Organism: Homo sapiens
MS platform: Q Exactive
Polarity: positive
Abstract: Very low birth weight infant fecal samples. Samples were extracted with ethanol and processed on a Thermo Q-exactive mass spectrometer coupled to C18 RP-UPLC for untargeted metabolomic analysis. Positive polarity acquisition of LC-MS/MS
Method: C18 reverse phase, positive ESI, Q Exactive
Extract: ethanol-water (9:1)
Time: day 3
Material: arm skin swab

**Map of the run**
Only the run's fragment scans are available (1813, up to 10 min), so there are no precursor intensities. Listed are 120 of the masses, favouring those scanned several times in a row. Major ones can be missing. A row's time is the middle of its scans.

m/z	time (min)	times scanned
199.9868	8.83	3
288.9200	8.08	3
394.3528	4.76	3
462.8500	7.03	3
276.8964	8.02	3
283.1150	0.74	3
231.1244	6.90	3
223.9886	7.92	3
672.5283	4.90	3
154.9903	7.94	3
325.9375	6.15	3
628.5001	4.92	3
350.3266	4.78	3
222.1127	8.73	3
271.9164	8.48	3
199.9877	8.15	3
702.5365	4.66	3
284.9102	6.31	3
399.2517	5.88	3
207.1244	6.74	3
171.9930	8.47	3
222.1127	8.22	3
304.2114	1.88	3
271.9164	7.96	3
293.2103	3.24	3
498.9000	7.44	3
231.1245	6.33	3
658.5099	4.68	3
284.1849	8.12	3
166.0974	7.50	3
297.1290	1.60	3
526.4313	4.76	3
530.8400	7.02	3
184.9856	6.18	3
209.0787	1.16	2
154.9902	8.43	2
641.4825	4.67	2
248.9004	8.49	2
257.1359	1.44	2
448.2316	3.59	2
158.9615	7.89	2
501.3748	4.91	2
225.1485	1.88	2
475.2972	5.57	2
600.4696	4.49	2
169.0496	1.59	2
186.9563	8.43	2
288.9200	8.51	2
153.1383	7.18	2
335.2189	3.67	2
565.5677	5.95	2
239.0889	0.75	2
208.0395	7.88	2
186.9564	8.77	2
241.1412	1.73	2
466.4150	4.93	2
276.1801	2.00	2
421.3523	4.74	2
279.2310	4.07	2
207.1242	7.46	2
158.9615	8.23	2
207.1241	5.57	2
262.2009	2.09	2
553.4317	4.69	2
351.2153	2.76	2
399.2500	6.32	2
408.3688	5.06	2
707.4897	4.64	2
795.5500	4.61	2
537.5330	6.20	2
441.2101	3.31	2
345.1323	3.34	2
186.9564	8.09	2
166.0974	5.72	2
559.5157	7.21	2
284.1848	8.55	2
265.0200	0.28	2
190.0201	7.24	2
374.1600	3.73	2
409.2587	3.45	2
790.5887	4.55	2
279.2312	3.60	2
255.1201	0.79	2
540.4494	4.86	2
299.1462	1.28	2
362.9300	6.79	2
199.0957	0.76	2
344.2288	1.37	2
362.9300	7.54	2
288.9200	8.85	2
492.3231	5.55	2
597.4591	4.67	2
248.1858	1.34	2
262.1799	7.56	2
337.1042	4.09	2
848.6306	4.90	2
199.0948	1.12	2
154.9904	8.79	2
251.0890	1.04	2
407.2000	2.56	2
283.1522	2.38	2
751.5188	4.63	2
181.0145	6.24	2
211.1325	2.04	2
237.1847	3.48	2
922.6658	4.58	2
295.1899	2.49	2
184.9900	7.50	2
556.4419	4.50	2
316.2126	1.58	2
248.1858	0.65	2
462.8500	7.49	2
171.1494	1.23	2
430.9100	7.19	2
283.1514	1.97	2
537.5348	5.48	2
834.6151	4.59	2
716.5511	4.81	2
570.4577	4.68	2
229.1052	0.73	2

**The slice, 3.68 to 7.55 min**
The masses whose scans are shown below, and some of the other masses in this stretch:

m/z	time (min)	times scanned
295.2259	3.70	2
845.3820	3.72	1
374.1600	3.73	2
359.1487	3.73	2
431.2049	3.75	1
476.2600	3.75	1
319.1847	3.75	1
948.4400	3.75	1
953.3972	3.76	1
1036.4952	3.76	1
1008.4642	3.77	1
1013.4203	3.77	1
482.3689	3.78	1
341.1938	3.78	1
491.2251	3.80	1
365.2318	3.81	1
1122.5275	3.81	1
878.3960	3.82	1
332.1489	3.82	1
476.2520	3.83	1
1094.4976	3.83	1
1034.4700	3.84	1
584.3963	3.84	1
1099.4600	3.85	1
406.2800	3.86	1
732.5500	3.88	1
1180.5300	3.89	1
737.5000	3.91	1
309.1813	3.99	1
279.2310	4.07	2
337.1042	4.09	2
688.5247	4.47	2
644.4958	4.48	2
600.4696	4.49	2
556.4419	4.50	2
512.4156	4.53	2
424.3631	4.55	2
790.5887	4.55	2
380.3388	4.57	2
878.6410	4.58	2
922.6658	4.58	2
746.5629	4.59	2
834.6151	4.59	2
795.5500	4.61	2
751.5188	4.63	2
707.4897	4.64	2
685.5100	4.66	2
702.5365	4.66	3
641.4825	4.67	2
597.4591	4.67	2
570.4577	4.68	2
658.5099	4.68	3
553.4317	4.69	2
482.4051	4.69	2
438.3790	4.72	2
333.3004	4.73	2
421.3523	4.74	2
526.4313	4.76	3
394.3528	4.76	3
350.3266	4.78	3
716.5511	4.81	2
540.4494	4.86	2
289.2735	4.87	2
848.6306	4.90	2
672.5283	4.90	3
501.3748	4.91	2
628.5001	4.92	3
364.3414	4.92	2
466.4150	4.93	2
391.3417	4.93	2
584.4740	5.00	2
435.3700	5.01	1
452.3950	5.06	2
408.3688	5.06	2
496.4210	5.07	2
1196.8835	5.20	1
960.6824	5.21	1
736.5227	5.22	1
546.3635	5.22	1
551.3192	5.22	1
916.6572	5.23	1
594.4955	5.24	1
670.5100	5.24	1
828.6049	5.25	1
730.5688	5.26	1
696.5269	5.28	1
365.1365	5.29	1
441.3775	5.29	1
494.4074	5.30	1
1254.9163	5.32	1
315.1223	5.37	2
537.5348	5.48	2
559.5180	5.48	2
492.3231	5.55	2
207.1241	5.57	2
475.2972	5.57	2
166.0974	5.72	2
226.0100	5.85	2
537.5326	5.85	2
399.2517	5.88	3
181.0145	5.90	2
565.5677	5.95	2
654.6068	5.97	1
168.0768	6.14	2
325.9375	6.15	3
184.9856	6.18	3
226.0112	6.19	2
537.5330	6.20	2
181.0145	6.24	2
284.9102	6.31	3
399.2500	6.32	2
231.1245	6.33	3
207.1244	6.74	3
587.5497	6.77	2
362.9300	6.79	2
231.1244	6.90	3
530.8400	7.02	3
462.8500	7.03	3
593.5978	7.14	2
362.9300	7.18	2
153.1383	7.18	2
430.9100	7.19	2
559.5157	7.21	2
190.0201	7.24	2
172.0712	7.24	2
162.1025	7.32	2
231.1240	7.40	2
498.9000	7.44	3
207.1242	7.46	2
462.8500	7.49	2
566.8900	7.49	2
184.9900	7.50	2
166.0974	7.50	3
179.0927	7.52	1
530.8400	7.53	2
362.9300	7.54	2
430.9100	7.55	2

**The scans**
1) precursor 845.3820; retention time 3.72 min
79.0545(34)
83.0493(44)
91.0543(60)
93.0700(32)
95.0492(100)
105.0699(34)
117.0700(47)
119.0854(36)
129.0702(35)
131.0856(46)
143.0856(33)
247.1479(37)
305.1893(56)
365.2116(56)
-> By mass alone: 131.0856 C10H11+, 129.0702 C10H9+, 119.0854 C9H11+, 117.0700 C9H9+, 91.0543 C7H7+. Commonly read as 91.0543 (benzyl or tropylium), though other structures fit.

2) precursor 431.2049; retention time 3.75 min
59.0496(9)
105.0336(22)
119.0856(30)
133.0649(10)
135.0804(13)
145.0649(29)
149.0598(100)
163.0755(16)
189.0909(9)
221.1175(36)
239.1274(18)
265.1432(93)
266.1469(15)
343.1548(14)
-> Fragments: 265.1432 C15H21O4+, 221.1175 C13H17O3+, 149.0598 C9H9O2+. Tentative composition C24H31O7+. Confidence 0.77.

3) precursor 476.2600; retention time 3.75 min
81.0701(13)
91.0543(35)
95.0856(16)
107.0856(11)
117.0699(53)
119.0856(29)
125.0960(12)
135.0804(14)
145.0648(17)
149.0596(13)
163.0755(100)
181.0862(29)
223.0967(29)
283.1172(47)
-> By mass alone: 119.0856 C9H11+, 117.0699 C9H9+, 95.0856 C7H11+, 91.0543 C7H7+, 81.0701 C6H9+. Commonly read as 91.0543 (benzyl or tropylium), though other structures fit.

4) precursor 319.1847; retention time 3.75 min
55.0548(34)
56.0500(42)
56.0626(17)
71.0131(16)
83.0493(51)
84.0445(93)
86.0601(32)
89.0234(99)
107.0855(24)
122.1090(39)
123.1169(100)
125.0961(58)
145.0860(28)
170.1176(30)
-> Tentative composition C14H27N2O6+. Another ion of the same compound would help confirm this. Confidence 0.56.

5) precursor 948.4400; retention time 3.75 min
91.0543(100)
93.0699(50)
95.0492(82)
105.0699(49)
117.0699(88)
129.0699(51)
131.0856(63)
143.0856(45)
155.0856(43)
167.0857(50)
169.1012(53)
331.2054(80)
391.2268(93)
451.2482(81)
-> By mass alone: 169.1012 C13H13+, 131.0856 C10H11+, 129.0699 C10H9+, 117.0699 C9H9+, 91.0543 C7H7+. Commonly read as 91.0543 (benzyl or tropylium), though other structures fit.

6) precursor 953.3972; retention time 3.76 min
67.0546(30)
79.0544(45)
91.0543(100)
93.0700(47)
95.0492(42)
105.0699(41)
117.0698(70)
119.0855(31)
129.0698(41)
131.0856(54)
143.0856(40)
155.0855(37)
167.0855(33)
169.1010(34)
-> By mass alone: 131.0856 C10H11+, 117.0698 C9H9+, 93.0700 C7H9+, 91.0543 C7H7+, 79.0544 C6H7+. Commonly read as 91.0543 (benzyl or tropylium), though other structures fit.

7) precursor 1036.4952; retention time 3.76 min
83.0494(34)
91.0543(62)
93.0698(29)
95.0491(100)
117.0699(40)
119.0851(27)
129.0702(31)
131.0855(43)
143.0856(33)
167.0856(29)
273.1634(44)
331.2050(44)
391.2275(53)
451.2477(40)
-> By mass alone: 143.0856 C11H11+, 131.0855 C10H11+, 129.0702 C10H9+, 117.0699 C9H9+, 91.0543 C7H7+. Commonly read as 91.0543 (benzyl or tropylium), though other structures fit.

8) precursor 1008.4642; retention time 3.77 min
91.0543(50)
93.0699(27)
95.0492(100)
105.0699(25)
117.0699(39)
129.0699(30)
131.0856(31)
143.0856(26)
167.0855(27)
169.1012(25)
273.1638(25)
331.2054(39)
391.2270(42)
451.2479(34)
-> By mass alone: 131.0856 C10H11+, 129.0699 C10H9+, 117.0699 C9H9+, 93.0699 C7H9+, 91.0543 C7H7+. Commonly read as 91.0543 (benzyl or tropylium), though other structures fit.

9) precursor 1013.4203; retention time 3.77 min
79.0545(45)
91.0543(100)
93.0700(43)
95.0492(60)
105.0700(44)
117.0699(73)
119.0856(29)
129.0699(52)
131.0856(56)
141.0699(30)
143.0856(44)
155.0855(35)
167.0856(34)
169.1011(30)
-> By mass alone: 131.0856 C10H11+, 129.0699 C10H9+, 117.0699 C9H9+, 91.0543 C7H7+, 79.0545 C6H7+. Commonly read as 91.0543 (benzyl or tropylium), though other structures fit.

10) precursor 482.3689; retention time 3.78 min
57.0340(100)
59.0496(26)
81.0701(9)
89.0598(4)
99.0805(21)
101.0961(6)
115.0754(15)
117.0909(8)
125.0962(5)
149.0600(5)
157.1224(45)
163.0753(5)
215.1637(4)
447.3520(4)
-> Assigned product ions: 157.1224 C9H17O2+, 115.0754 C6H11O2+, 99.0805 C6H11O+, 81.0701 C6H9+, 59.0496 C3H7O+, 57.0340 C3H5O+. Ion C24H52NO8+, likely [M+NH4]+ of C24H48O8; structure open. Confidence 0.86.
Candidates for C24H48O8 [M+NH4]+, with the chance of each:
C=CCOCC(C)OCC(C)OCC(C)OCC(C)OCC(C)OCC(C)OCC(C)O (in silico) 0.10
1,5,9,13,17,21,25,29-octaoxacyclodotriacontane, C1COCCCOCCCOCCCOCCCOCCCOCCCOCCCOC1 0.08
other 0.82

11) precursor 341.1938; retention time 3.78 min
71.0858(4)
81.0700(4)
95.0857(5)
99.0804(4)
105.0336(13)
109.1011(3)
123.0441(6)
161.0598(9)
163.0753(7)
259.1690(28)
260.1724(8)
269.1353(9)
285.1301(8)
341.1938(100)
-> Precursor loses C4H8 to 285.1301. By mass alone: 109.1011 C8H13+, 95.0857 C7H11+, 81.0700 C6H9+, 71.0858 C5H11+. Candidate ion formulas, none certain: C18H29O6+ 0.09.

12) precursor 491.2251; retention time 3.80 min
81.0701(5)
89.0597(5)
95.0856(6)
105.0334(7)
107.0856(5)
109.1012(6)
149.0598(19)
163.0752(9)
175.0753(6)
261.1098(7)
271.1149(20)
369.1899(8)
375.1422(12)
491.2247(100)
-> Assigned product ions: 375.1422 C18H24NaO7+, 271.1149 C11H20NaO6+, 261.1098 C13H18NaO4+, 163.0752 C10H11O2+, 149.0598 C9H9O2+, 105.0334 C7H5O+. Ion C24H36NaO9+, likely [M+Na]+ of C24H36O9; structure open. Confidence 0.90.

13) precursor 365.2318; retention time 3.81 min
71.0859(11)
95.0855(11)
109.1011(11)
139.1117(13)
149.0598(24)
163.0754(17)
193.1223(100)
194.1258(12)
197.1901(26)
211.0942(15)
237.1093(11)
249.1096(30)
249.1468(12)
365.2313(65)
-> Tentative composition C19H34NaO5+. Another ion of the same compound would help confirm this. Confidence 0.51.

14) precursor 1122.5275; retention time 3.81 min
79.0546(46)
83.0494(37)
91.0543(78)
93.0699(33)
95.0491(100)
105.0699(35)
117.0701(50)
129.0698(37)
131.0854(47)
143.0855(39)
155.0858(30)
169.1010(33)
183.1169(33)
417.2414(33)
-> By mass alone: 143.0855 C11H11+, 131.0854 C10H11+, 117.0701 C9H9+, 91.0543 C7H7+, 79.0546 C6H7+. Commonly read as 91.0543 (benzyl or tropylium), though other structures fit.

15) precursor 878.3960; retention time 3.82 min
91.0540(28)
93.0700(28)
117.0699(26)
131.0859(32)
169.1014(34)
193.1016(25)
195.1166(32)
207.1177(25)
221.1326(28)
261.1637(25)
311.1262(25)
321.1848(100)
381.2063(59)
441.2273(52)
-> By mass alone: 169.1014 C13H13+, 131.0859 C10H11+, 117.0699 C9H9+, 93.0700 C7H9+, 91.0540 C7H7+. Commonly read as 91.0540 (benzyl or tropylium), though other structures fit.

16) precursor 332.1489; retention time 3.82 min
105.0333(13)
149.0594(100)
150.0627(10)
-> Assigned product ions: 149.0594 C9H9O2+, 105.0333 C7H5O+. [M+NH4]+ of C18H18O5; best candidate, uncertain: Diethylene glycol dibenzoate, O=C(OCCOCCOC(=O)c1ccccc1)c1ccccc1. Confidence 0.70. Class: Benzene and substituted derivatives.
Candidates for C18H18O5 [M+NH4]+, with the chance of each:
Diethylene glycol dibenzoate, O=C(OCCOCCOC(=O)c1ccccc1)c1ccccc1 0.70
other 0.30

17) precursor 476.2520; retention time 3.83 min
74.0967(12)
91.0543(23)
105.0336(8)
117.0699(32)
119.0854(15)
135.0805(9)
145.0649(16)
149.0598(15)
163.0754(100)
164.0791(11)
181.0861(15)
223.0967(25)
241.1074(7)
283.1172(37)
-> Peaks explained: 283.1172 C14H19O6+, 163.0754 C10H11O2+. Tentative composition C22H38NO10+. Confidence 0.59.

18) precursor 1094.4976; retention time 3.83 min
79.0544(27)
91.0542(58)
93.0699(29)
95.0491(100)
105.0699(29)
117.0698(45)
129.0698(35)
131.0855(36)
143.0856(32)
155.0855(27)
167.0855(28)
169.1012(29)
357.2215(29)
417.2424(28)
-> By mass alone: 143.0856 C11H11+, 131.0855 C10H11+, 129.0698 C10H9+, 117.0698 C9H9+, 91.0542 C7H7+. Commonly read as 91.0542 (benzyl or tropylium), though other structures fit.

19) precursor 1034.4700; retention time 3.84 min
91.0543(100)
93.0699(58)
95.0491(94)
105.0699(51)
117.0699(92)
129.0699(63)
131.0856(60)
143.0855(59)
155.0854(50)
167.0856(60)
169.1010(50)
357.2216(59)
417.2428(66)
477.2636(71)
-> By mass alone: 143.0855 C11H11+, 131.0856 C10H11+, 129.0699 C10H9+, 117.0699 C9H9+, 91.0543 C7H7+. Commonly read as 91.0543 (benzyl or tropylium), though other structures fit.

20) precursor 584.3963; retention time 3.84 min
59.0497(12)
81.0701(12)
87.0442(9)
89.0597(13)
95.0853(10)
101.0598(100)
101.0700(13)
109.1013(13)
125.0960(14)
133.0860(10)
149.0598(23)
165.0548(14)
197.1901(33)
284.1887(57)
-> Tentative composition C28H58NO11+. This spectrum alone may not be enough to confirm it. Confidence 0.55.

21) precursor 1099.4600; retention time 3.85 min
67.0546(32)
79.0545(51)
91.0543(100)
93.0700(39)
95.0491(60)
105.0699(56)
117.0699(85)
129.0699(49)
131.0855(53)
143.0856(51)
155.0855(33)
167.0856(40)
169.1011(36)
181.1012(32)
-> By mass alone: 143.0856 C11H11+, 131.0855 C10H11+, 117.0699 C9H9+, 105.0699 C8H9+, 91.0543 C7H7+. Commonly read as 91.0543 (benzyl or tropylium), though other structures fit.

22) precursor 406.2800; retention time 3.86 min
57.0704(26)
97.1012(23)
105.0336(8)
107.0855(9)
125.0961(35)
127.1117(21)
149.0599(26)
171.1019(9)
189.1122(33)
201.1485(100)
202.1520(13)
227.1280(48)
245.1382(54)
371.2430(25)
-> Precursor loses H2O + NH3 to 371.2430. Fragments: 245.1382 C12H21O5+, 201.1485 C11H21O3+, 189.1122 C9H17O4+, 149.0599 C9H9O2+, 125.0961 C8H13O+, 57.0704 C4H9+. Tentative composition C20H40NO7+.

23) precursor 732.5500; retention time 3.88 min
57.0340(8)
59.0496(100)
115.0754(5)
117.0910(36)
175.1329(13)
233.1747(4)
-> Fragment formulas: 117.0910 C6H13O2+, 59.0496 C3H7O+. Best structure, with high confidence: PPG (12), CC(O)COC(C)COC(C)COC(C)COC(C)COC(C)COC(C)COC(C)COC(C)COC(C)COC(C)COC(C)CO (C36H74O13, [M+NH4]+). Confidence 0.95.
Candidates for C36H74O13 [M+NH4]+, with the chance of each:
PPG (12), CC(O)COC(C)COC(C)COC(C)COC(C)COC(C)COC(C)COC(C)COC(C)COC(C)COC(C)COC(C)CO 0.95
other 0.05

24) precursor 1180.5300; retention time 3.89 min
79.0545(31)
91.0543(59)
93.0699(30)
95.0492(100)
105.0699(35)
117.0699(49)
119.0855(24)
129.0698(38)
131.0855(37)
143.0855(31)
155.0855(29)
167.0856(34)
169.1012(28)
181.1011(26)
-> By mass alone: 131.0855 C10H11+, 129.0698 C10H9+, 117.0699 C9H9+, 105.0699 C8H9+, 91.0543 C7H7+. Commonly read as 91.0543 (benzyl or tropylium), though other structures fit.

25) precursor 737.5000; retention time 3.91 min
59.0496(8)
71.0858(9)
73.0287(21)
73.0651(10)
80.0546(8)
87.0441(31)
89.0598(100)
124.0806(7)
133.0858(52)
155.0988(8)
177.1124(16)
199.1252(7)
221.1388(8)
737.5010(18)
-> Comes out with scan 23, and the two masses fit one molecule, C36H74O13, as [M+NH4]+ there and [M+Na]+ here. Likely PPG (12), CC(O)COC(C)COC(C)COC(C)COC(C)COC(C)COC(C)COC(C)COC(C)COC(C)COC(C)COC(C)CO (C36H74O13, [M+Na]+). Another ion of the same compound would help confirm this. Confidence 0.79.

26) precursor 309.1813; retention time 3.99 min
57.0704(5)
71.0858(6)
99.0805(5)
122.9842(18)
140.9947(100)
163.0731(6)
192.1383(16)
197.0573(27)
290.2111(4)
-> Fragment formulas: 197.0573 C6H14O5P+, 140.9947 C2H6O5P+. Ion C14H30O5P+, likely [M+H]+ of C14H29O5P; structure open. Confidence 0.93. Class: Organic phosphonic acids and derivatives.

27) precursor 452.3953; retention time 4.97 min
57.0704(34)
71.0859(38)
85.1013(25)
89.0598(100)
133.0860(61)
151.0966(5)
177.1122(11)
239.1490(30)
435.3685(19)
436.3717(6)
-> Precursor loses NH3 to 435.3685. Peaks explained: 71.0859 C5H11+, 57.0704 C4H9+. [M+NH4]+ of C24H50O6; a weak lead is CCCCCCCCCCCCCCOCCOCCOCCOCCOCCO or something close to it. Confidence 0.55. Class: Organooxygen compounds.

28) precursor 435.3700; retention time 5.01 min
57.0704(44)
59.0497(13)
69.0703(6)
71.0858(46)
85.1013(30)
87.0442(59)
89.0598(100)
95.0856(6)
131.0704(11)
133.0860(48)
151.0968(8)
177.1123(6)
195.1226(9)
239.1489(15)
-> Elutes with scan 27, and together they fit one molecule, C24H50O6, as [M+NH4]+ there and [M+H]+ here. That would make the ion C24H51O6+.

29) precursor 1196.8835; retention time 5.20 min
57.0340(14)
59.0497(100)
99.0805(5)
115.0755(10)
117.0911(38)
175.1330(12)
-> Assigned product ions: 117.0911 C6H13O2+, 59.0497 C3H7O+, 57.0340 C3H5O+. [M+NH4]+ of C60H122O21; best candidate, uncertain: CC(O)COC(C)COC(C)COC(C)COC(C)COC(C)COC(C)COC(C)COC(C)COC(C)COC(C)COC(C)COC(C)COC(C)COC(C)COC(C)COC(C)COC(C)COC(C)COC(C)CO. Confidence 0.53. Class: Organooxygen compounds.
Candidates for C60H122O21 [M+NH4]+, with the chance of each:
CC(O)COC(C)COC(C)COC(C)COC(C)COC(C)COC(C)COC(C)COC(C)COC(C)COC(C)COC(C)COC(C)COC(C)COC(C)COC(C)COC(C)COC(C)COC(C)COC(C)CO 0.53
other 0.47

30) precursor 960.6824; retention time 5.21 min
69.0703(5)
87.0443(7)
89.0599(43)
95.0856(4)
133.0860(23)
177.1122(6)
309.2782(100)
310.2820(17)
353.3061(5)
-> By mass alone: 89.0599 C4H9O2+, 87.0443 C4H7O2+. Commonly read as 89.0599 (polyethylene glycol unit), though other structures fit.

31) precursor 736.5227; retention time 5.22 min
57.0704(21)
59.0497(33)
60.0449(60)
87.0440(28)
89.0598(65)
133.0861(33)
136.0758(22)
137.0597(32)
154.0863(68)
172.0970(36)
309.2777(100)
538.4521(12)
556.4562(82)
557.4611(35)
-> By mass alone: 89.0598 C4H9O2+, 87.0440 C4H7O2+, 60.0449 C2H6NO+, 59.0497 C3H7O+, 57.0704 C4H9+. Commonly read as 89.0598 (polyethylene glycol unit), though other structures fit.

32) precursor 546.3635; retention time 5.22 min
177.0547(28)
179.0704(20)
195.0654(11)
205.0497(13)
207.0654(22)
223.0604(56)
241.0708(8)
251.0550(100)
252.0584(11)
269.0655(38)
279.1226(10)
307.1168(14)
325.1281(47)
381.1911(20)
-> Fragment formulas: 269.0655 C12H13O7+, 251.0550 C12H11O6+, 223.0604 C11H11O5+. Ion C28H52NO9+, likely [M+NH4]+ of C28H48O9; structure open. Confidence 0.88.

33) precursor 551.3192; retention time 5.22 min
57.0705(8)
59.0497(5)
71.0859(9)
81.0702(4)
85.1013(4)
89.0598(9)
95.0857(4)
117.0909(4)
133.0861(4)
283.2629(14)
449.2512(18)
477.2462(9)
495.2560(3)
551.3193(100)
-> Appears at about the same time as scan 32, and the two masses fit one molecule, C28H48O9, as [M+NH4]+ there and [M+Na]+ here. So this ion is probably C28H48NaO9+.

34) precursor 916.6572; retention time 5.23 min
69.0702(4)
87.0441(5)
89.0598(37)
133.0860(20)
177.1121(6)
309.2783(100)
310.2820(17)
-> Assigned product ions: 309.2783 C20H37O2+, 177.1121 C8H17O4+, 133.0860 C6H13O3+, 89.0598 C4H9O2+, 87.0441 C4H7O2+, 69.0702 C5H9+. [M+NH4]+ of C46H90O16; probably CCCCCCCCC=CCCCCCCCC(=O)OCCOCCOCCOCCOCCOCCOCCOCCOCCOCCOCCOCCOCCOCCO or a near isomer. Confidence 0.74.

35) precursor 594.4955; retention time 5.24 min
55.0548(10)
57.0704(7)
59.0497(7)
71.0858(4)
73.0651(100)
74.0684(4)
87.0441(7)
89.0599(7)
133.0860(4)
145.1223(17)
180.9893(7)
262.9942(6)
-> Assigned product ions: 145.1223 C8H17O2+, 87.0441 C4H7O2+, 73.0651 C4H9O+, 55.0548 C4H7+. Tentative composition C32H68NO8+. Confidence 0.52.
Candidates for C32H64O8 [M+NH4]+, with the chance of each:
1,6,11,16,21,26,31,36-octaoxacyclotetracontane, C1CCOCCCCOCCCCOCCCCOCCCCOCCCCOCCCCOCCCCOC1 0.32
other 0.68

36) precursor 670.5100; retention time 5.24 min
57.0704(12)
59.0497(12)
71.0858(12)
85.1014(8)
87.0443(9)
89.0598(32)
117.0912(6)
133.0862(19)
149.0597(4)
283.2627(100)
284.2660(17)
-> Assigned ions: 283.2627 C18H35O2+, 133.0862 C6H13O3+, 89.0598 C4H9O2+, 71.0858 C5H11+, 59.0497 C3H7O+, 57.0704 C4H9+. [M+NH4]+ of C34H68O11; probably CCCCCCCCCCCCCCCC(=O)OCCOCCOCCOCCOCCOCCOCCOCCOCCO or a near isomer. Confidence 0.74.

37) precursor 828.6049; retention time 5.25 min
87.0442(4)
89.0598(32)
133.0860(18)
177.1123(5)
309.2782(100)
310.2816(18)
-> [M+NH4]+ of C42H82O14; a weak lead is CCCCCCCCC=CCCCCCCCC(=O)OCCOCCOCCOCCOCCOCCOCCOCCOCCOCCOCCOCCO or something close to it. Confidence 0.69.

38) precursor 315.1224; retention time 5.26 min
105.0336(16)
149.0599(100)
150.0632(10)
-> Fragment formulas: 149.0599 C9H9O2+, 105.0336 C7H5O+. Likely Diethylene glycol dibenzoate, O=C(OCCOCCOC(=O)c1ccccc1)c1ccccc1 (C18H18O5, [M+H]+). Confidence 0.84.
Candidates for C18H18O5 [M+H]+, with the chance of each:
Diethylene glycol dibenzoate, O=C(OCCOCCOC(=O)c1ccccc1)c1ccccc1 0.84
other 0.16

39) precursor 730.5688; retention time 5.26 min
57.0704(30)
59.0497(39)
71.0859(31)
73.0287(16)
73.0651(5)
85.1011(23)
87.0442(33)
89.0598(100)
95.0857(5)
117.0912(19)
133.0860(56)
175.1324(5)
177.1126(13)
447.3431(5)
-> Peaks explained: 133.0860 C6H13O3+, 89.0598 C4H9O2+. Ion C37H80NO12+, likely [M+NH4]+ of C37H76O12; structure open. Confidence 0.90. Class: Organooxygen compounds.

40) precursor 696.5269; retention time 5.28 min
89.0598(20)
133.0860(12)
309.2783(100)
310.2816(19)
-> Fragments: 309.2783 C20H37O2+, 133.0860 C6H13O3+, 89.0598 C4H9O2+. [M+NH4]+ of C36H70O11; a weak lead is CCCCCCCCC=CCCCCCCCC(=O)OCCOCCOCCOCCOCCOCCOCCOCCOCCO or something close to it. Confidence 0.65. Class: Fatty Acyls.

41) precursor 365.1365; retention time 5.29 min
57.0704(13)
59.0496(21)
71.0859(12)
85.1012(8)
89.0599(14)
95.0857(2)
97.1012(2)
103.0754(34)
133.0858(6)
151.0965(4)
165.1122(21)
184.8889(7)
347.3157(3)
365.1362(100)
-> [M+Na]+ of C20H22O5; a weak lead is Di(propylene glycol) dibenzoate, CC(COCC(C)OC(=O)c1ccccc1)OC(=O)c1ccccc1 or something close to it. Another ion of the same compound would help confirm this. Confidence 0.54.

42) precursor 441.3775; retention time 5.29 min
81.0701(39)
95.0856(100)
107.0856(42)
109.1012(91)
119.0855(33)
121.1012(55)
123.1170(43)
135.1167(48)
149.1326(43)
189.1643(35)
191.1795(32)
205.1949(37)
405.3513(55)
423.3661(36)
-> Precursor loses H2O to 423.3661. By mass alone: 149.1326 C11H17+, 135.1167 C10H15+, 121.1012 C9H13+, 109.1012 C8H13+, 95.0856 C7H11+.

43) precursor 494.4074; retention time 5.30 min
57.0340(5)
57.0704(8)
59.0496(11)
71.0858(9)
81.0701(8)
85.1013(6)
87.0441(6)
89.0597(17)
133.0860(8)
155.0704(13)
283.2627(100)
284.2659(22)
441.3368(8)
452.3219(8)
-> Fragments: 155.0704 C8H11O3+, 71.0858 C5H11+, 59.0496 C3H7O+. Tentative composition C26H56NO7+. Much of the strong signal is not assigned to this ion.

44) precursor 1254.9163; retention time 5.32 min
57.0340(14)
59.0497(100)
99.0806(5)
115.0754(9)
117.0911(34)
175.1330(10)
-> Assigned product ions: 175.1330 C9H19O3+, 117.0911 C6H13O2+, 115.0754 C6H11O2+, 99.0806 C6H11O+, 59.0497 C3H7O+, 57.0340 C3H5O+. Likely CC(O)COC(C)COC(C)COC(C)COC(C)COC(C)COC(C)COC(C)COC(C)COC(C)COC(C)COC(C)COC(C)COC(C)COC(C)COC(C)COC(C)COC(C)COC(C)COC(C)COC(C)CO (C63H128O22, [M+NH4]+). Confidence 0.74.
Candidates for C63H128O22 [M+NH4]+, with the chance of each:
CC(O)COC(C)COC(C)COC(C)COC(C)COC(C)COC(C)COC(C)COC(C)COC(C)COC(C)COC(C)COC(C)COC(C)COC(C)COC(C)COC(C)COC(C)COC(C)COC(C)COC(C)CO 0.74
other 0.26

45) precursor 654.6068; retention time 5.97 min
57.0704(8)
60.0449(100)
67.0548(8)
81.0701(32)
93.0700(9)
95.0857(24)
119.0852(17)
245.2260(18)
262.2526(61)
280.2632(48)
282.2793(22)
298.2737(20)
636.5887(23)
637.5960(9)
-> Fragments: 280.2632 C18H34NO+, 262.2526 C18H32N+, 60.0449 C2H6NO+. Ion C40H80NO5+, likely [M+H]+ of C40H79NO5; structure open. Confidence 0.98.

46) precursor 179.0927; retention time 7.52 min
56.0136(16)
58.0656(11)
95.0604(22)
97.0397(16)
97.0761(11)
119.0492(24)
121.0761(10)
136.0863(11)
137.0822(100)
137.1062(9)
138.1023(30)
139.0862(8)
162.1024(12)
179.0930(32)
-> Tentative composition C8H11N4O+. Confidence 0.89.

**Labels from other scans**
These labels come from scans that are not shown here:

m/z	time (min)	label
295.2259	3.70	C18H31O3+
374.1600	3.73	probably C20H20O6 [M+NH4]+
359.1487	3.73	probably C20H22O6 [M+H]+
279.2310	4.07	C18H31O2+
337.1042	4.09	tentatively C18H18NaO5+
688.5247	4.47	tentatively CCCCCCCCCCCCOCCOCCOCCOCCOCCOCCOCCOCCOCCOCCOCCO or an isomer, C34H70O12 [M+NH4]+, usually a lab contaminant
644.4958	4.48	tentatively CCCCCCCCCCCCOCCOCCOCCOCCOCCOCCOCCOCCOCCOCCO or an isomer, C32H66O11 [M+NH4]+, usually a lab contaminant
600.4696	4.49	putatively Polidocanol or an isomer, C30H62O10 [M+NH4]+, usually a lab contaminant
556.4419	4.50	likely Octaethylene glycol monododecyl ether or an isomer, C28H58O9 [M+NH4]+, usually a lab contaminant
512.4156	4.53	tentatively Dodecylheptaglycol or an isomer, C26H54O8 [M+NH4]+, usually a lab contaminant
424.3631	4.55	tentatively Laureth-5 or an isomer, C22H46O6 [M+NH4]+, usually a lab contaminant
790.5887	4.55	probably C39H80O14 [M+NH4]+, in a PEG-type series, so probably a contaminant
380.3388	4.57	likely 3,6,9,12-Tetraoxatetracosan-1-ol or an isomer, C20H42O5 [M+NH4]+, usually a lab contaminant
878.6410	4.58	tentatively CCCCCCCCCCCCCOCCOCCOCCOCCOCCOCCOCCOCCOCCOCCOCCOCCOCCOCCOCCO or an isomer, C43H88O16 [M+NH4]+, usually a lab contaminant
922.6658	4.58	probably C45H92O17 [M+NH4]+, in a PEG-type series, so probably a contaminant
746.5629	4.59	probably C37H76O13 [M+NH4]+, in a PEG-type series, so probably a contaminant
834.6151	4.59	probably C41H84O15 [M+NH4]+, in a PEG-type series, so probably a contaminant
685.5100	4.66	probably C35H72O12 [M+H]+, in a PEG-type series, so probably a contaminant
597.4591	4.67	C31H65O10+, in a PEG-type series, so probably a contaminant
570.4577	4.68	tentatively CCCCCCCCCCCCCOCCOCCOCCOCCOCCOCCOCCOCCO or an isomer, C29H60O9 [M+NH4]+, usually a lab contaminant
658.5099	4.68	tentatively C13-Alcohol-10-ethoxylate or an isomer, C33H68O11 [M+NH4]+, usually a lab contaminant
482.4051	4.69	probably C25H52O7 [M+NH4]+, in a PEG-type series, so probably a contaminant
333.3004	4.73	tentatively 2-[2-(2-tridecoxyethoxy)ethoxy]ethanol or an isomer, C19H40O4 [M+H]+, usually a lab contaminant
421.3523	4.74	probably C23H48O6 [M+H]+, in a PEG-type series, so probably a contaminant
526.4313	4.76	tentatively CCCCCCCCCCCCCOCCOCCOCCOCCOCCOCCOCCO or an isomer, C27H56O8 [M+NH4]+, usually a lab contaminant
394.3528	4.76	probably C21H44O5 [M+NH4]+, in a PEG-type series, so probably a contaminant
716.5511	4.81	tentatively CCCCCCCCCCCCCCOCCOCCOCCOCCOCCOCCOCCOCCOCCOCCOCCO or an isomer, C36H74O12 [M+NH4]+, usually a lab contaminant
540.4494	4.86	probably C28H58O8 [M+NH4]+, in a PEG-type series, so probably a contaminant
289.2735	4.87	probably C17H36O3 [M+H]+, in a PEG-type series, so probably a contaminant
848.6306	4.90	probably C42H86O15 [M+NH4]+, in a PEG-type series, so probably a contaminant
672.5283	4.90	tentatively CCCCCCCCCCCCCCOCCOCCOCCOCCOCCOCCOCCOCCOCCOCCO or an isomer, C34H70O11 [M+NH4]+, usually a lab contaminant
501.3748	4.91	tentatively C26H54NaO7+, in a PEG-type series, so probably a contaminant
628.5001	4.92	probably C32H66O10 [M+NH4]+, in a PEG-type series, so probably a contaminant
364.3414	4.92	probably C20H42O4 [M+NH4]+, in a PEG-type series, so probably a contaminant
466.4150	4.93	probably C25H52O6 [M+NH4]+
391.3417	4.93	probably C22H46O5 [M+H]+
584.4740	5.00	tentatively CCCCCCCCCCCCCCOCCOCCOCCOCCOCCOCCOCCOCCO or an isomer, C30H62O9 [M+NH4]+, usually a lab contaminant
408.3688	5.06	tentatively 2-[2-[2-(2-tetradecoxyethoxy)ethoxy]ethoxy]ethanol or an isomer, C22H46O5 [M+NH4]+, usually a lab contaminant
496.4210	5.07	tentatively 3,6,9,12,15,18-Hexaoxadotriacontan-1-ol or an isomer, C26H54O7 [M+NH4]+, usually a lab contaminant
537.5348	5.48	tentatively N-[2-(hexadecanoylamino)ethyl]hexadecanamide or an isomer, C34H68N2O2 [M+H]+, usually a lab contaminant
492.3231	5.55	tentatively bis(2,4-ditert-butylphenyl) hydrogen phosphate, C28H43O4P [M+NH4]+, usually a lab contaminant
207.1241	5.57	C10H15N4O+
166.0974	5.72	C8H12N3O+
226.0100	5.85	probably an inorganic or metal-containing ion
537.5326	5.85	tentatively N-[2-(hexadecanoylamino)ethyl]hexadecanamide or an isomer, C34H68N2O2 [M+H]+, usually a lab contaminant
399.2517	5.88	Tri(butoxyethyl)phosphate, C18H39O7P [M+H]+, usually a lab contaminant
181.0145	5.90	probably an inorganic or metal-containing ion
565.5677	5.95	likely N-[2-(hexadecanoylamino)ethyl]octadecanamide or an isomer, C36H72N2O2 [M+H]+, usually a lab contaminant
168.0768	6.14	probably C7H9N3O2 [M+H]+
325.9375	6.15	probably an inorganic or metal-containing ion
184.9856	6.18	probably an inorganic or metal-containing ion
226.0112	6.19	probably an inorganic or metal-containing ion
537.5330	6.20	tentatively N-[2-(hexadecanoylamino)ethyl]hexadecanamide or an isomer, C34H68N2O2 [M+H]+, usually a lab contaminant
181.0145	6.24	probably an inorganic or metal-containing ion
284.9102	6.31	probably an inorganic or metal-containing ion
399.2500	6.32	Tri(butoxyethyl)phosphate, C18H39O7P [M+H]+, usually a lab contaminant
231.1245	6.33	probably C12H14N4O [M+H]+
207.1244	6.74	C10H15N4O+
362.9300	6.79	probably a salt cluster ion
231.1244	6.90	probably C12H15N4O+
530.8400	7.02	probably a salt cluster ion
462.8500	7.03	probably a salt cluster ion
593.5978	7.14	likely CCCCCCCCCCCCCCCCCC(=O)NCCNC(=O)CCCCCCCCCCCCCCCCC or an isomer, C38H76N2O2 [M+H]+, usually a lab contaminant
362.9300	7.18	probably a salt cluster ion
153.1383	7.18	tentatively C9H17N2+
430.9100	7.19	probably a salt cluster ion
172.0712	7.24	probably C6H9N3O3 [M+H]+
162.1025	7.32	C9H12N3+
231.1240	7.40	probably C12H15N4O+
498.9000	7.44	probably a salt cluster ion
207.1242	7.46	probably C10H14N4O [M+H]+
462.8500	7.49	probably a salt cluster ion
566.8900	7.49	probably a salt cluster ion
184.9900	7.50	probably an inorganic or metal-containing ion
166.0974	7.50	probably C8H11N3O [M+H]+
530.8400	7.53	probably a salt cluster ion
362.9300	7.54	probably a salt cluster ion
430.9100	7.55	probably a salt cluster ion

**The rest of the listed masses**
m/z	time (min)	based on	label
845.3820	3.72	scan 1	not assigned
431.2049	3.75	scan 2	tentatively C24H31O7+
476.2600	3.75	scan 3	not assigned
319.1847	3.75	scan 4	tentatively C14H27N2O6+
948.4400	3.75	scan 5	not assigned
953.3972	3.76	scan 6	not assigned
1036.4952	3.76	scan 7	not assigned
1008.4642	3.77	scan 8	not assigned
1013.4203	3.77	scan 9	not assigned
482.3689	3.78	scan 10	probably C24H48O8 [M+NH4]+
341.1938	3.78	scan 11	not assigned
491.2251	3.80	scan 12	probably C24H36O9 [M+Na]+
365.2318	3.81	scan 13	tentatively C19H34NaO5+
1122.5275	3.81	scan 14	not assigned
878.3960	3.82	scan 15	not assigned
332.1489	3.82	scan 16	tentatively Diethylene glycol dibenzoate, C18H18O5 [M+NH4]+, usually a lab contaminant
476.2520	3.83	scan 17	tentatively C22H38NO10+
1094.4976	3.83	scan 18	not assigned
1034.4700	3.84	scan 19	not assigned
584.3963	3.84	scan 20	tentatively C28H58NO11+
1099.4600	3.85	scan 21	not assigned
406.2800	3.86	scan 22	tentatively C20H40NO7+
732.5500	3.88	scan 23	PPG (12), C36H74O13 [M+NH4]+, usually a lab contaminant
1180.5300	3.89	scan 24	not assigned
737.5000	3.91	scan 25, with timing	probably [M+Na]+ of the molecule that gives 732.5500 (PPG (12)), usually a lab contaminant
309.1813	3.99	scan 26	probably C14H29O5P [M+H]+
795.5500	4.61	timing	probably [M+Na]+ of the molecule that gives 790.5887 (C39H80O14), in a PEG-type series, so probably a contaminant
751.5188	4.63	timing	probably [M+Na]+ of the molecule that gives 746.5629 (C37H76O13), in a PEG-type series, so probably a contaminant
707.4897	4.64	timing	probably [M+Na]+ of the molecule that gives 685.5100 (C35H72O12), in a PEG-type series, so probably a contaminant
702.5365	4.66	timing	probably [M+NH4]+ of the molecule that gives 685.5100 (C35H72O12), in a PEG-type series, so probably a contaminant
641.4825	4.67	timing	probably [M+H]+ of the molecule that gives 658.5099 (tentatively C13-Alcohol-10-ethoxylate or an isomer), usually a lab contaminant
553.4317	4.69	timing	probably [M+H]+ of the molecule that gives 570.4577 (tentatively CCCCCCCCCCCCCOCCOCCOCCOCCOCCOCCOCCOCCO or an isomer), usually a lab contaminant
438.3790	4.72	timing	probably [M+NH4]+ of the molecule that gives 421.3523 (C23H48O6), in a PEG-type series, so probably a contaminant
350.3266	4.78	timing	probably [M+NH4]+ of the molecule that gives 333.3004 (tentatively 2-[2-(2-tridecoxyethoxy)ethoxy]ethanol or an isomer), usually a lab contaminant
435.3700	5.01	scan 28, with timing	probably [M+H]+ of the molecule that gives 452.3950 (tentatively CCCCCCCCCCCCCCOCCOCCOCCOCCOCCO or an isomer), usually a lab contaminant
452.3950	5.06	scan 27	tentatively CCCCCCCCCCCCCCOCCOCCOCCOCCOCCO or an isomer, C24H50O6 [M+NH4]+, usually a lab contaminant
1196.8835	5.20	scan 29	tentatively CC(O)COC(C)COC(C)COC(C)COC(C)COC(C)COC(C)COC(C)COC(C)COC(C)COC(C)COC(C)COC(C)COC(C)COC(C)COC(C)COC(C)COC(C)COC(C)COC(C)CO, C60H122O21 [M+NH4]+, usually a lab contaminant
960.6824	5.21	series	probably an ethoxylated polymer, one of a series 44.026 Da apart in neutral mass
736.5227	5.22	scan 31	not assigned
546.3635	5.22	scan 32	probably C28H48O9 [M+NH4]+
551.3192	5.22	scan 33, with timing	probably [M+Na]+ of the molecule that gives 546.3635 (C28H48O9)
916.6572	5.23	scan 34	likely CCCCCCCCC=CCCCCCCCC(=O)OCCOCCOCCOCCOCCOCCOCCOCCOCCOCCOCCOCCOCCOCCO or an isomer, C46H90O16 [M+NH4]+, usually a lab contaminant
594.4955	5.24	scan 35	tentatively C32H68NO8+
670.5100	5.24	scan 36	likely CCCCCCCCCCCCCCCC(=O)OCCOCCOCCOCCOCCOCCOCCOCCOCCO or an isomer, C34H68O11 [M+NH4]+, usually a lab contaminant
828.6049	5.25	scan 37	tentatively CCCCCCCCC=CCCCCCCCC(=O)OCCOCCOCCOCCOCCOCCOCCOCCOCCOCCOCCOCCO or an isomer, C42H82O14 [M+NH4]+, usually a lab contaminant
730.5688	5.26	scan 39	probably C37H76O12 [M+NH4]+
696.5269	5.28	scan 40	tentatively CCCCCCCCC=CCCCCCCCC(=O)OCCOCCOCCOCCOCCOCCOCCOCCOCCO or an isomer, C36H70O11 [M+NH4]+, usually a lab contaminant
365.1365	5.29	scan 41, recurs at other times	tentatively Di(propylene glycol) dibenzoate or an isomer, C20H22O5 [M+Na]+, usually a lab contaminant (perhaps background, or a peak's tail)
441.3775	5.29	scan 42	not assigned
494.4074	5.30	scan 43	tentatively C26H56NO7+ (the spectrum may be mixed)
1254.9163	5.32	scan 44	likely CC(O)COC(C)COC(C)COC(C)COC(C)COC(C)COC(C)COC(C)COC(C)COC(C)COC(C)COC(C)COC(C)COC(C)COC(C)COC(C)COC(C)COC(C)COC(C)COC(C)COC(C)CO, C63H128O22 [M+NH4]+, usually a lab contaminant
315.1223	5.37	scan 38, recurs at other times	likely Diethylene glycol dibenzoate, C18H18O5 [M+H]+, usually a lab contaminant (perhaps background, or a peak's tail)
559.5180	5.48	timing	probably [M+Na]+ of the molecule that gives 537.5348 (tentatively N-[2-(hexadecanoylamino)ethyl]hexadecanamide or an isomer), usually a lab contaminant
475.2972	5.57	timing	probably [M+H]+ of the molecule that gives 492.3231 (C28H43O4P), usually a lab contaminant
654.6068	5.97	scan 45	probably C40H79NO5 [M+H]+
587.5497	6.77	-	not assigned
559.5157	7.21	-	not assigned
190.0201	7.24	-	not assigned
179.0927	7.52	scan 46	tentatively C8H11N4O+

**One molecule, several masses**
- At 3.88 min, 2 masses probably come from one molecule, PPG (12) (C36H74O13), usually a lab contaminant: 732.5500 [M+NH4]+ and 737.5000 [M+Na]+.
- At 4.55 min, 2 masses probably come from one molecule, C39H80O14, in a PEG-type series, so probably a contaminant: 790.5887 [M+NH4]+ and 795.5500 [M+Na]+.
- At 4.59 min, 2 masses probably come from one molecule, C37H76O13, in a PEG-type series, so probably a contaminant: 746.5629 [M+NH4]+ and 751.5188 [M+Na]+.
- At 4.66 min, 3 masses probably come from one molecule, C35H72O12, in a PEG-type series, so probably a contaminant: 685.5100 [M+H]+, 707.4897 [M+Na]+ and 702.5365 [M+NH4]+.
- At 4.68 min, 2 masses probably come from one molecule, tentatively CCCCCCCCCCCCCOCCOCCOCCOCCOCCOCCOCCOCCO or an isomer (C29H60O9), usually a lab contaminant: 570.4577 [M+NH4]+ and 553.4317 [M+H]+.
- At 4.68 min, 2 masses probably come from one molecule, tentatively C13-Alcohol-10-ethoxylate or an isomer (C33H68O11), usually a lab contaminant: 658.5099 [M+NH4]+ and 641.4825 [M+H]+.
- At 4.73 min, 2 masses probably come from one molecule, tentatively 2-[2-(2-tridecoxyethoxy)ethoxy]ethanol or an isomer (C19H40O4), usually a lab contaminant: 333.3004 [M+H]+ and 350.3266 [M+NH4]+.
- At 4.74 min, 2 masses probably come from one molecule, C23H48O6, in a PEG-type series, so probably a contaminant: 421.3523 [M+H]+ and 438.3790 [M+NH4]+.
- At 5.06 min, 2 masses probably come from one molecule, tentatively CCCCCCCCCCCCCCOCCOCCOCCOCCOCCO or an isomer (C24H50O6), usually a lab contaminant: 452.3950 [M+NH4]+ and 435.3700 [M+H]+.
- At 5.22 min, 2 masses probably come from one molecule, C28H48O9: 546.3635 [M+NH4]+ and 551.3192 [M+Na]+.
- At 5.48 min, 2 masses probably come from one molecule, tentatively N-[2-(hexadecanoylamino)ethyl]hexadecanamide or an isomer (C34H68N2O2), usually a lab contaminant: 537.5348 [M+H]+ and 559.5180 [M+Na]+.
- At 5.55 min, 2 masses probably come from one molecule, tentatively bis(2,4-ditert-butylphenyl) hydrogen phosphate (C28H43O4P), usually a lab contaminant: 492.3231 [M+NH4]+ and 475.2972 [M+H]+.